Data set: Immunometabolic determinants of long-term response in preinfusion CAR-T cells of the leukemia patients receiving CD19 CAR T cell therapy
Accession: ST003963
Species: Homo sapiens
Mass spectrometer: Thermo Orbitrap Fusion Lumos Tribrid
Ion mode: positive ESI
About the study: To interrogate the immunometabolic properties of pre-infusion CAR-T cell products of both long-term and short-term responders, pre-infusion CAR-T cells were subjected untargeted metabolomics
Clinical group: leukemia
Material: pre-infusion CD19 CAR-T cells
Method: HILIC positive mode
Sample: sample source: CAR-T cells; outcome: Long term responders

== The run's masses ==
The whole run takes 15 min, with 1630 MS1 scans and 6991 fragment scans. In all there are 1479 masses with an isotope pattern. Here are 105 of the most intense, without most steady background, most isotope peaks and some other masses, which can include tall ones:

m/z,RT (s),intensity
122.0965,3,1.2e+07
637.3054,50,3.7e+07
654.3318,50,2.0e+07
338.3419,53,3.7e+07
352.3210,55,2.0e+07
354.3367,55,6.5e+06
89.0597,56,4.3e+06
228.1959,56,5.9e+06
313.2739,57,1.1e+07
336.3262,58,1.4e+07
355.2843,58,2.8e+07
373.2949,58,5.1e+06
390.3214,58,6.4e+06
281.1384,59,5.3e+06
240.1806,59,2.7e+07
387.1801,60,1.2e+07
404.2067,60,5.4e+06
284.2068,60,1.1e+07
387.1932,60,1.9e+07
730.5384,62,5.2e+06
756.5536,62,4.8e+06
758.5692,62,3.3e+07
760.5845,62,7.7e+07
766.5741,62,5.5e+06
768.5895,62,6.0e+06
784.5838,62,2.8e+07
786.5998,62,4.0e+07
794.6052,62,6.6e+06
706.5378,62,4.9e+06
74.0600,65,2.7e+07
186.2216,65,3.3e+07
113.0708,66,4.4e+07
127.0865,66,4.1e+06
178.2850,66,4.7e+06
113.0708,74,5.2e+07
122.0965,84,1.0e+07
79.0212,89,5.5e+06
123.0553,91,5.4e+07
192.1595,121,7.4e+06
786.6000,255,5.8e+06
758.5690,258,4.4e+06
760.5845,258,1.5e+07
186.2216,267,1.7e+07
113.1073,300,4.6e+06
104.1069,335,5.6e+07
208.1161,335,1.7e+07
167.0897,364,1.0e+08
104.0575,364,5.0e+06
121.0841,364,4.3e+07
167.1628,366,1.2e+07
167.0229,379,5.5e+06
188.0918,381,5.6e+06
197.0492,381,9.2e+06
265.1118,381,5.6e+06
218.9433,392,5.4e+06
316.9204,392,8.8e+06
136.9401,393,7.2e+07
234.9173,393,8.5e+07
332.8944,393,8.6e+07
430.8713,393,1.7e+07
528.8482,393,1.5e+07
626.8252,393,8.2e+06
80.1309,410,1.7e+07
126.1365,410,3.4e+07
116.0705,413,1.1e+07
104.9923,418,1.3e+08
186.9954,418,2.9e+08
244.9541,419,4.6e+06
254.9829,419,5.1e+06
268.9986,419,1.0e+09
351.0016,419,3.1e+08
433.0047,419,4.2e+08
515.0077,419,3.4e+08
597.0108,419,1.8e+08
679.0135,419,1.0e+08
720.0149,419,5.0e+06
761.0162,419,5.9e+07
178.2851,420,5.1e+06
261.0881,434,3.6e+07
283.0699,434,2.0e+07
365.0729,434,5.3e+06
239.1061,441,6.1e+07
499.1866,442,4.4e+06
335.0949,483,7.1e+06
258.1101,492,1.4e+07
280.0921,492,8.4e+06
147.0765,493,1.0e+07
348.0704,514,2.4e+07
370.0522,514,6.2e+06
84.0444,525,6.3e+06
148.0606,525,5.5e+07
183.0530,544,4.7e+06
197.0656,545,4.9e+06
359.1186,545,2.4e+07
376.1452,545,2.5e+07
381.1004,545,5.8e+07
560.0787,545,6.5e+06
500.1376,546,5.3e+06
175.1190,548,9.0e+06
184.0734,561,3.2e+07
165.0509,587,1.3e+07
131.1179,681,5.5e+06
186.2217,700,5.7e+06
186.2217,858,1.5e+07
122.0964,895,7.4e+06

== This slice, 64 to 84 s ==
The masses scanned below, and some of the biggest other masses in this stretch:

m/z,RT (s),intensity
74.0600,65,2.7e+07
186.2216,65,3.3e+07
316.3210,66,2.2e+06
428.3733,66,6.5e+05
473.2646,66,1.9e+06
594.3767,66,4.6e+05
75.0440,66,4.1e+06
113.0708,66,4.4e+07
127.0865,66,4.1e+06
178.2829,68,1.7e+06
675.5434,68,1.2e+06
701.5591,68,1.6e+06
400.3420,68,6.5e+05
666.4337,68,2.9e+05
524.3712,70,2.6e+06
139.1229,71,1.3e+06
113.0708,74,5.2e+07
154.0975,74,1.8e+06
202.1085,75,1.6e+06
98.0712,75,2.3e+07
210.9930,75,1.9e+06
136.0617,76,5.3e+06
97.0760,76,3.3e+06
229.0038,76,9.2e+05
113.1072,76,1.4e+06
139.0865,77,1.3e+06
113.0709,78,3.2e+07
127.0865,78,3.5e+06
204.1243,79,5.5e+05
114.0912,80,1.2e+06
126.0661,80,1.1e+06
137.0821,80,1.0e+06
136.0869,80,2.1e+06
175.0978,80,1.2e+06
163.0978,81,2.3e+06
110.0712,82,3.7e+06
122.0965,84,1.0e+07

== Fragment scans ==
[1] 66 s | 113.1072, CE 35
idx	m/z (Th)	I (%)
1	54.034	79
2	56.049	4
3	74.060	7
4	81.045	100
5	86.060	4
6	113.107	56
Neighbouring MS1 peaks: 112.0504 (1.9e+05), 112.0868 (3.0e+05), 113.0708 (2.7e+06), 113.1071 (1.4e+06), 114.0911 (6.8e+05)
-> Likely formula C6H12N2 ([M+H]+, ion C6H13N2+). The spectrum may be mixed.

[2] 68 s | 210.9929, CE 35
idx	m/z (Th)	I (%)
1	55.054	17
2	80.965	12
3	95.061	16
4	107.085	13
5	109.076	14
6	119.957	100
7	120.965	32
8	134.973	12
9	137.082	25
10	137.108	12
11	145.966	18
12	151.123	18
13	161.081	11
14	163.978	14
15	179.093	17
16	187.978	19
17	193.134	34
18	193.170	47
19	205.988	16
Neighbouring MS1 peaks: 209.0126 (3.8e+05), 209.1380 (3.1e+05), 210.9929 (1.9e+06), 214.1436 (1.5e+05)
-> Reads as inorganic or metal-containing ion. (p = 0.80)

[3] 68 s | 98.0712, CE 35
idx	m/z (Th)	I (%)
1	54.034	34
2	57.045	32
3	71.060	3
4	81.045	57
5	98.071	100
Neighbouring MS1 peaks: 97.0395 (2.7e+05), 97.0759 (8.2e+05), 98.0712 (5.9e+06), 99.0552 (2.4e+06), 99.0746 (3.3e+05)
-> The ion is C4H8N3+. (p = 1.00).
Annotated peaks:
98.071 C4H8N3+ precursor
81.045 C4H5N2+ (NH3 lost)
71.060 C3H7N2+ (HCN lost)
57.045 C2H5N2+ (C2H3N lost)
54.034 C3H4N+ (CH4N2 lost)

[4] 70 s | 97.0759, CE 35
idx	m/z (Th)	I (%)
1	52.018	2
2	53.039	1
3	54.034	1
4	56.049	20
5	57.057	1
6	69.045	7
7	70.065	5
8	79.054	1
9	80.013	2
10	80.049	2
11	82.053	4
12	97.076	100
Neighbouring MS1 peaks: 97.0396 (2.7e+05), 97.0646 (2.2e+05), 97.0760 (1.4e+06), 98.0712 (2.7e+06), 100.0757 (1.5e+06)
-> The ion is C5H9N2+. (p = 1.00).
Annotated peaks:
97.076 C5H9N2+ precursor
80.049 C5H6N+ (NH3 lost)
70.065 C4H8N+ (HCN lost)
69.045 C3H5N2+ (C2H4 lost)
56.049 C3H6N+ (C2H3N lost)
54.034 C3H4N+ (C2H5N lost)
52.018 C3H2N+ (C2H7N lost)

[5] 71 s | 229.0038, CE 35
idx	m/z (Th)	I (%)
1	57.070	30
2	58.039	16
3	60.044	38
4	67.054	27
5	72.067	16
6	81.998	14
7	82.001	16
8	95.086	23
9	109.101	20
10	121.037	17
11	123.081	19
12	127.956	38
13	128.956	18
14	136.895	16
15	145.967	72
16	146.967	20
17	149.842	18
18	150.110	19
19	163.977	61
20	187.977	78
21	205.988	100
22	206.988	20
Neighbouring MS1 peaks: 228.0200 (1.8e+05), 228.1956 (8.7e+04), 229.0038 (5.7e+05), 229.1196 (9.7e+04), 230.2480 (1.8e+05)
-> Reads as inorganic or metal-containing ion. This scan alone may not settle the call. (p = 0.78)

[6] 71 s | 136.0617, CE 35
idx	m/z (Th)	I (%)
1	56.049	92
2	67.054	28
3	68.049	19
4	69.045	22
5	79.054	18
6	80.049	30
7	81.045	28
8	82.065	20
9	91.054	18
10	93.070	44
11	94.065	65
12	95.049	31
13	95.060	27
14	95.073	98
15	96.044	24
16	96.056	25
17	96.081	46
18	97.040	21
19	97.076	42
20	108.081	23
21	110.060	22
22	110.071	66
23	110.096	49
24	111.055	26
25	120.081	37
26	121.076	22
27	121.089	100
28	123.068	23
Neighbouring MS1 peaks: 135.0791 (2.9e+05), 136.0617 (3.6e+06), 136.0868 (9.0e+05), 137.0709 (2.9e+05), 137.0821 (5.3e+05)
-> The ion is C5H6N5+. This scan alone may not settle the call. Some main peaks are unassigned, so the spectrum may be mixed.

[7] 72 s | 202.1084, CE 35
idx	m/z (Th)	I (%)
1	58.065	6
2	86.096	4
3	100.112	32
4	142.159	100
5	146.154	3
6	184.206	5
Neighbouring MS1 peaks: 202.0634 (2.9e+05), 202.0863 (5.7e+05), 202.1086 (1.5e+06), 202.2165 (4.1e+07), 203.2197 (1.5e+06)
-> By mass alone: 100.112 C6H14N+, 58.065 C3H8N+. No confident formula. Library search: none. The spectrum may be mixed.

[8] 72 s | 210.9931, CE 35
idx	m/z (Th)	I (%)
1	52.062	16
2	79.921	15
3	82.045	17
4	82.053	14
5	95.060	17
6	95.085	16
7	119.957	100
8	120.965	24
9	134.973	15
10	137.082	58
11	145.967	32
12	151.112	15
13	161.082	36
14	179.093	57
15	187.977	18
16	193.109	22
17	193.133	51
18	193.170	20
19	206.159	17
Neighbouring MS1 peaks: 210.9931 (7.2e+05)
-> Reads as inorganic or metal-containing ion. This scan alone may not settle the call. (p = 0.78)

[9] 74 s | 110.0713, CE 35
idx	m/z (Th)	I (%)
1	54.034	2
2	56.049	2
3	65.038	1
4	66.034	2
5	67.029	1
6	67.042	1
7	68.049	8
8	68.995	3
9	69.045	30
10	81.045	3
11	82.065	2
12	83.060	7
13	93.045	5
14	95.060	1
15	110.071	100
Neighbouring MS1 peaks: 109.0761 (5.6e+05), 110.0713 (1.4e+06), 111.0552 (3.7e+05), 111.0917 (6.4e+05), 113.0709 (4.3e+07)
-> The ion is C5H8N3+. (p = 1.00).
Annotated peaks:
110.071 C5H8N3+ precursor
93.045 C5H5N2+ (NH3 lost)
83.060 C4H7N2+ (HCN lost)
81.045 C4H5N2+ (CH3N lost)
69.045 C3H5N2+ (C2H3N lost)
68.049 C4H6N+ (CH2N2 lost)
66.034 C4H4N+ (CH4N2 lost)
56.049 C3H6N+ (C2H2N2 lost)
54.034 C3H4N+ (C2H4N2 lost)

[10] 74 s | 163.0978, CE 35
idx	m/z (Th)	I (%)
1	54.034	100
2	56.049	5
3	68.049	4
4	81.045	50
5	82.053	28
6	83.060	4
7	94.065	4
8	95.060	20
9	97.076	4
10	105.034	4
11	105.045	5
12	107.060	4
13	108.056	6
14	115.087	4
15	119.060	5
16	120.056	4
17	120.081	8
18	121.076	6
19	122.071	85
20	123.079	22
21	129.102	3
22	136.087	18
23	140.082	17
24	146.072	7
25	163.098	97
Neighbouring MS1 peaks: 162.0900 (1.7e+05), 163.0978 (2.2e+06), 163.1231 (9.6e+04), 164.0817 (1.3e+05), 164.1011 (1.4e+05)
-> The ion is C8H11N4+. (p = 1.00).
Annotated peaks:
163.098 C8H11N4+ precursor
146.072 C8H8N3+ (NH3 lost)
136.087 C7H10N3+ (HCN lost)
123.079 C6H9N3+•
122.071 C6H8N3+ (C2H3N lost)
121.076 C7H9N2+ (CH2N2 lost)
120.056 C6H6N3+ (C2H5N lost)
119.060 C7H7N2+ (CH4N2 lost)
108.056 C5H6N3+ (C3H5N lost)
105.045 C6H5N2+ (C2H6N2 lost)
97.076 C5H9N2+ (C3H2N2 lost)
95.060 C5H7N2+ (C3H4N2 lost)
94.065 C6H8N+ (C2H3N3 lost)
83.060 C4H7N2+ (C4H4N2 lost)
81.045 C4H5N2+ (C4H6N2 lost)
68.049 C4H6N+ (C4H5N3 lost)
56.049 C3H6N+
54.034 C3H4N+

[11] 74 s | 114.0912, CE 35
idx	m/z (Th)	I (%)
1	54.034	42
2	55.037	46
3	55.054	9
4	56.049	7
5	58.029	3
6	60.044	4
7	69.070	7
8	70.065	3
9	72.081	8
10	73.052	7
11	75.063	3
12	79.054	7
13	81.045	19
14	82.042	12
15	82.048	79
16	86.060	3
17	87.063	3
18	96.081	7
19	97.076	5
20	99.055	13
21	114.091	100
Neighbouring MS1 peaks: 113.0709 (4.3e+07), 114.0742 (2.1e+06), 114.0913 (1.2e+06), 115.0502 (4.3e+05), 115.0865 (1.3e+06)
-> Likely formula C6H11NO ([M+H]+, ion C6H12NO+). The spectrum may be mixed.

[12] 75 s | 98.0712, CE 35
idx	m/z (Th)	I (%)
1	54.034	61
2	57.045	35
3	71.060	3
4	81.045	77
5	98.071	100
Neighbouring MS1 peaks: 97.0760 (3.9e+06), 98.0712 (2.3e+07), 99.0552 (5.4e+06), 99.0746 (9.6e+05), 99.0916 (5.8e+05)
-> The ion is C4H8N3+. (p = 1.00).
Annotated peaks:
98.071 C4H8N3+ precursor
81.045 C4H5N2+ (NH3 lost)
57.045 C2H5N2+ (C2H3N lost)
54.034 C3H4N+ (CH4N2 lost)

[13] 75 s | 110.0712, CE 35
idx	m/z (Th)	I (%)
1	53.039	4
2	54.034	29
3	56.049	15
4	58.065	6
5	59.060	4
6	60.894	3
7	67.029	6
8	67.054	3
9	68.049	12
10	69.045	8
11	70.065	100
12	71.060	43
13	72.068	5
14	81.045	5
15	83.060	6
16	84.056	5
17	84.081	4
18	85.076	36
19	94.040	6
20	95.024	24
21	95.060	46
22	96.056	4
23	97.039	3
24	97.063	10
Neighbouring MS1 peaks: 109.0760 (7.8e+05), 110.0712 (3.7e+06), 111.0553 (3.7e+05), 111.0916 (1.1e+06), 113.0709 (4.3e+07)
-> The ion is C5H8N3+. (p = 1.00).
Annotated peaks:
96.056 C4H6N3+ (CH2 lost)
94.040 C4H4N3+ (CH4 lost)
84.056 C3H6N3+ (C2H2 lost)
83.060 C4H7N2+ (HCN lost)
81.045 C4H5N2+ (CH3N lost)
71.060 C3H7N2+ (C2HN lost)
70.065 C4H8N+ (CN2 lost)
69.045 C3H5N2+ (C2H3N lost)
68.049 C4H6N+ (CH2N2 lost)
67.029 C3H3N2+ (C2H5N lost)
56.049 C3H6N+ (C2H2N2 lost)
54.034 C3H4N+ (C2H4N2 lost)

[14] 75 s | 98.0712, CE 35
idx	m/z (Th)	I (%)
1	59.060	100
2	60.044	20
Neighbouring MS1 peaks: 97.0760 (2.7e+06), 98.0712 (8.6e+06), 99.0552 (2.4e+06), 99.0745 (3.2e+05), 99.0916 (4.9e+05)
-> The ion is C4H8N3+. (p = 0.98).
Annotated peaks:
59.060 C2H7N2+ (C2HN lost)

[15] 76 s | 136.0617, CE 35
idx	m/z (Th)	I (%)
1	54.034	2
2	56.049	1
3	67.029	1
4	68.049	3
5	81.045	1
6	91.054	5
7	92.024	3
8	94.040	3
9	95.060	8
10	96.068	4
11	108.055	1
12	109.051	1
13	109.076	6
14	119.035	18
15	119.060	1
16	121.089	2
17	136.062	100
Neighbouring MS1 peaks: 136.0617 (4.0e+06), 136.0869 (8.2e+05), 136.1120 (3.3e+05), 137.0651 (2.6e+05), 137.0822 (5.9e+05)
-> The ion is C5H6N5+. (p = 1.00). Likely class: Imidazopyrimidines.
Annotated peaks:
136.062 C5H6N5+ precursor
119.035 C5H3N4+ (NH3 lost)
109.051 C4H5N4+ (HCN lost)
94.040 C4H4N3+ (CH2N2 lost)
92.024 C4H2N3+ (CH4N2 lost)
81.045 C4H5N2+ (CHN3 lost)
67.029 C3H3N2+ (C2H3N3 lost)
54.034 C3H4N+ (C2H2N4 lost)

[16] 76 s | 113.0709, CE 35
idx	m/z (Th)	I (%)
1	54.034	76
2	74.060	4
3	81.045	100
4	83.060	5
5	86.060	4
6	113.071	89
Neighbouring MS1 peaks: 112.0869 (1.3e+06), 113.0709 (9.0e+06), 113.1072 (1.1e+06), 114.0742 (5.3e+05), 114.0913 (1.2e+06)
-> The ion is C5H9N2O+. (p = 1.00).
Annotated peaks:
113.071 C5H9N2O+ precursor
86.060 C4H8NO+ (HCN lost)
83.060 C4H7N2+ (CH2O lost)
81.045 C4H5N2+ (CH4O lost)
54.034 C3H4N+ (C2H5NO lost)

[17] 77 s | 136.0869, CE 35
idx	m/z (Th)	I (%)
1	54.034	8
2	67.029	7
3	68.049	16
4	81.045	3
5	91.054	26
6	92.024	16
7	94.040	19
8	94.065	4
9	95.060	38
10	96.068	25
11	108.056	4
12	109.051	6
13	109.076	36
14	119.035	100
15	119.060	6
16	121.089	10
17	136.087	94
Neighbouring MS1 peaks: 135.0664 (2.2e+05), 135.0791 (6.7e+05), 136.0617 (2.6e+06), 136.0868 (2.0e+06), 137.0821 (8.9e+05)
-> The ion is C7H10N3+. (p = 0.99) The spectrum may be mixed.
Annotated peaks:
136.087 C7H10N3+ precursor
119.060 C7H7N2+ (NH3 lost)
109.076 C6H9N2+ (HCN lost)
108.056 C5H6N3+ (C2H4 lost)
95.060 C5H7N2+ (C2H3N lost)
94.040 C4H4N3+ (C3H6 lost)
92.024 C4H2N3+ (C3H8 lost)
68.049 C4H6N+ (C3H4N2 lost)
67.029 C3H3N2+ (C4H7N lost)
54.034 C3H4N+ (C4H6N2 lost)

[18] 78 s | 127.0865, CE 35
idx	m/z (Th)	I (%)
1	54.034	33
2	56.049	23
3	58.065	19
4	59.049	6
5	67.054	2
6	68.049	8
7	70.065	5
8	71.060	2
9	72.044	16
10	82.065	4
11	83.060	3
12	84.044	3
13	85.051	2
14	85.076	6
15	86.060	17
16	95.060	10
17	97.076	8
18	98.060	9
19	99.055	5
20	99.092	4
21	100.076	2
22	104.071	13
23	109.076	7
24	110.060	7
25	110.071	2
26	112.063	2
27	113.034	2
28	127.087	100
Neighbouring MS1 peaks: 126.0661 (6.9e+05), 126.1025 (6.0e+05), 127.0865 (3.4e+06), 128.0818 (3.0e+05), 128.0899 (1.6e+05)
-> The ion is C6H11N2O+. (p = 0.99).
Annotated peaks:
127.087 C6H11N2O+ precursor
110.060 C6H8NO+ (NH3 lost)
109.076 C6H9N2+ (H2O lost)
100.076 C5H10NO+ (HCN lost)
99.092 C5H11N2+ (CO lost)
99.055 C4H7N2O+ (C2H4 lost)
98.060 C5H8NO+ (CH3N lost)
97.076 C5H9N2+ (CH2O lost)
95.060 C5H7N2+ (CH4O lost)
86.060 C4H8NO+ (C2H3N lost)
85.076 C4H9N2+ (C2H2O lost)
84.044 C4H6NO+ (C2H5N lost)
83.060 C4H7N2+ (C2H4O lost)
82.065 C5H8N+ (CH3NO lost)
72.044 C3H6NO+ (C3H5N lost)
71.060 C3H7N2+ (C3H4O lost)
70.065 C4H8N+ (C2H3NO lost)
68.049 C4H6N+ (C2H5NO lost)
67.054 C5H7+ (CH4N2O lost)
59.049 C3H7O+ (C3H4N2 lost)
58.065 C3H8N+ (C3H3NO lost)
56.049 C3H6N+ (C3H5NO lost)
54.034 C3H4N+ (C3H7NO lost)

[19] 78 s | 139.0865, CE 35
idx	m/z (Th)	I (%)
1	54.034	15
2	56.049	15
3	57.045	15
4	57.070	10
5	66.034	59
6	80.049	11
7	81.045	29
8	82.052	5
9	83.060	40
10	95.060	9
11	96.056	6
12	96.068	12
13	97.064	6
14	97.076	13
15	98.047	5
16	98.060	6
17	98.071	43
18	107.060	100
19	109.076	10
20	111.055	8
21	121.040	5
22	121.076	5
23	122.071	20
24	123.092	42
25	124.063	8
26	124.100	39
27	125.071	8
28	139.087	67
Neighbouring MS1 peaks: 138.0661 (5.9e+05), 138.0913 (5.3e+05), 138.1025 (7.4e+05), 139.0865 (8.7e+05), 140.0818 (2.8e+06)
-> Likely formula C7H10N2O ([M+H]+, ion C7H11N2O+). (p = 0.91).
Annotated peaks:
139.087 C7H11N2O+ precursor
125.071 C6H9N2O+ (CH2 lost)
121.076 C7H9N2+ (H2O lost)
111.055 C5H7N2O+ (C2H4 lost)
109.076 C6H9N2+ (CH2O lost)
107.060 C6H7N2+ (CH4O lost)
98.060 C5H8NO+ (C2H3N lost)
97.076 C5H9N2+ (C2H2O lost)
97.064 C6H9O+ (CH2N2 lost)
95.060 C5H7N2+ (C2H4O lost)
83.060 C4H7N2+ (C3H4O lost)
81.045 C4H5N2+ (C3H6O lost)
80.049 C5H6N+ (C2H5NO lost)
66.034 C4H4N+ (C3H7NO lost)
57.070 C4H9+ (C3H2N2O lost)
57.045 C2H5N2+ (C5H6O lost)
56.049 C3H6N+ (C4H5NO lost)
54.034 C3H4N+ (C4H7NO lost)
Chance of each structure for C7H10N2O [M+H]+:
0.06 2-Methoxy-3,5-dimethylpyrazine, COc1ncc(C)nc1C
0.05 3-Methoxy-2,5-dimethylpyrazine, COc1nc(C)cnc1C
0.89 not listed

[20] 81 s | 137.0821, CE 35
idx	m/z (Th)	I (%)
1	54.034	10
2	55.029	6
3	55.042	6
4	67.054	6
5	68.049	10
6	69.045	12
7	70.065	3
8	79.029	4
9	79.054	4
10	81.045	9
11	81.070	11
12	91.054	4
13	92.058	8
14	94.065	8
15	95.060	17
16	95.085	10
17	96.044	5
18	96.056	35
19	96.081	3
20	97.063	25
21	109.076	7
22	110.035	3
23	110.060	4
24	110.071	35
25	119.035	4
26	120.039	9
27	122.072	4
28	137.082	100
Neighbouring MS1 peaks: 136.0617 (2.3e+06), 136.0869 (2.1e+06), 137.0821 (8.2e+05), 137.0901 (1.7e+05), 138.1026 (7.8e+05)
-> The ion is C6H9N4+. (p = 1.00).
Annotated peaks:
137.082 C6H9N4+ precursor
110.071 C5H8N3+ (HCN lost)
96.056 C4H6N3+ (C2H3N lost)
95.060 C5H7N2+ (CH2N2 lost)
81.045 C4H5N2+ (C2H4N2 lost)
79.029 C4H3N2+ (C2H6N2 lost)
70.065 C4H8N+ (C2HN3 lost)
69.045 C3H5N2+ (C3H4N2 lost)
68.049 C4H6N+ (C2H3N3 lost)
55.029 C2H3N2+ (C4H6N2 lost)
54.034 C3H4N+ (C3H5N3 lost)

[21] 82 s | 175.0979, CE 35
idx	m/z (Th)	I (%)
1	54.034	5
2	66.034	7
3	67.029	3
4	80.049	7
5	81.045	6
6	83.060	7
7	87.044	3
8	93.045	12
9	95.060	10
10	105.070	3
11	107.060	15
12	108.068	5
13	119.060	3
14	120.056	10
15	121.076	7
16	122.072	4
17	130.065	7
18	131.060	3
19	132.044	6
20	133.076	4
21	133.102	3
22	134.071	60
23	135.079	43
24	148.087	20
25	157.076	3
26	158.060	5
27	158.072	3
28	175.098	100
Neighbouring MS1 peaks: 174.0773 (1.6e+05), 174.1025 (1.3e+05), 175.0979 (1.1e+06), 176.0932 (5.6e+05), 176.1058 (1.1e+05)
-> The ion is C9H11N4+. (p = 0.99).
Annotated peaks:
175.098 C9H11N4+ precursor
158.072 C9H8N3+ (NH3 lost)
148.087 C8H10N3+ (HCN lost)
135.079 C7H9N3+•
134.071 C7H8N3+ (C2H3N lost)
133.076 C8H9N2+ (CH2N2 lost)
131.060 C8H7N2+ (CH4N2 lost)
122.072 C6H8N3+ (C3H3N lost)
121.076 C7H9N2+ (C2H2N2 lost)
120.056 C6H6N3+ (C3H5N lost)
119.060 C7H7N2+ (C2H4N2 lost)
107.060 C6H7N2+ (C3H4N2 lost)
95.060 C5H7N2+ (C4H4N2 lost)
93.045 C5H5N2+ (C4H6N2 lost)
83.060 C4H7N2+ (C5H4N2 lost)
81.045 C4H5N2+ (C5H6N2 lost)
80.049 C5H6N+ (C4H5N3 lost)
67.029 C3H3N2+
66.034 C4H4N+
54.034 C3H4N+

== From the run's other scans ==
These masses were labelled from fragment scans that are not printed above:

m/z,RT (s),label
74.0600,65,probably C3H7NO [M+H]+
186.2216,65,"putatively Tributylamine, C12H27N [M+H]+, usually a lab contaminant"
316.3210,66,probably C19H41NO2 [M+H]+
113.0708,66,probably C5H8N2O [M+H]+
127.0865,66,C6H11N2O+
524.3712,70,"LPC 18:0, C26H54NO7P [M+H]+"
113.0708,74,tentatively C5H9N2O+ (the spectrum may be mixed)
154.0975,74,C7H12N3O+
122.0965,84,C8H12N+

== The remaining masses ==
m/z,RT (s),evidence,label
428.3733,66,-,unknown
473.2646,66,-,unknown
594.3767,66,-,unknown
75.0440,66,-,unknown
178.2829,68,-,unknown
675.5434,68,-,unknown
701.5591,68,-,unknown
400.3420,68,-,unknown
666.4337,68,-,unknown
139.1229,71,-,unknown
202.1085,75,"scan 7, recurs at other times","unknown (perhaps background, or a peak's tail)"
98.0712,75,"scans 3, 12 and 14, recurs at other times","C4H8N3+ (perhaps background, or a peak's tail)"
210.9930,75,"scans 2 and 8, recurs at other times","probably an inorganic or metal-containing ion (perhaps background, or a peak's tail)"
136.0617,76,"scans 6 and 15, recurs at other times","probably C5H6N5+ (the spectrum may be mixed) (perhaps background, or a peak's tail)"
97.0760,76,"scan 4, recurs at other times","C5H9N2+ (perhaps background, or a peak's tail)"
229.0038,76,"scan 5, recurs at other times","probably an inorganic or metal-containing ion (perhaps background, or a peak's tail)"
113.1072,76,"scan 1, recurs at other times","probably C6H12N2 [M+H]+ (the spectrum may be mixed) (perhaps background, or a peak's tail)"
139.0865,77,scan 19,probably C7H10N2O [M+H]+
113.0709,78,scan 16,C5H9N2O+
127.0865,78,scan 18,C6H11N2O+
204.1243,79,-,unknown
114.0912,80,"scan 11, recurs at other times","probably C6H11NO [M+H]+ (the spectrum may be mixed) (perhaps background, or a peak's tail)"
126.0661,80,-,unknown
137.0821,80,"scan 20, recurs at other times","C6H9N4+ (perhaps background, or a peak's tail)"
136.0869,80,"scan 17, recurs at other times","C7H10N3+ (the spectrum may be mixed) (perhaps background, or a peak's tail)"
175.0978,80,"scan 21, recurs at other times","C9H11N4+ (perhaps background, or a peak's tail)"
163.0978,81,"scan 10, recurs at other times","C8H11N4+ (perhaps background, or a peak's tail)"
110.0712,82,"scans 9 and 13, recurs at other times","C5H8N3+ (perhaps background, or a peak's tail)"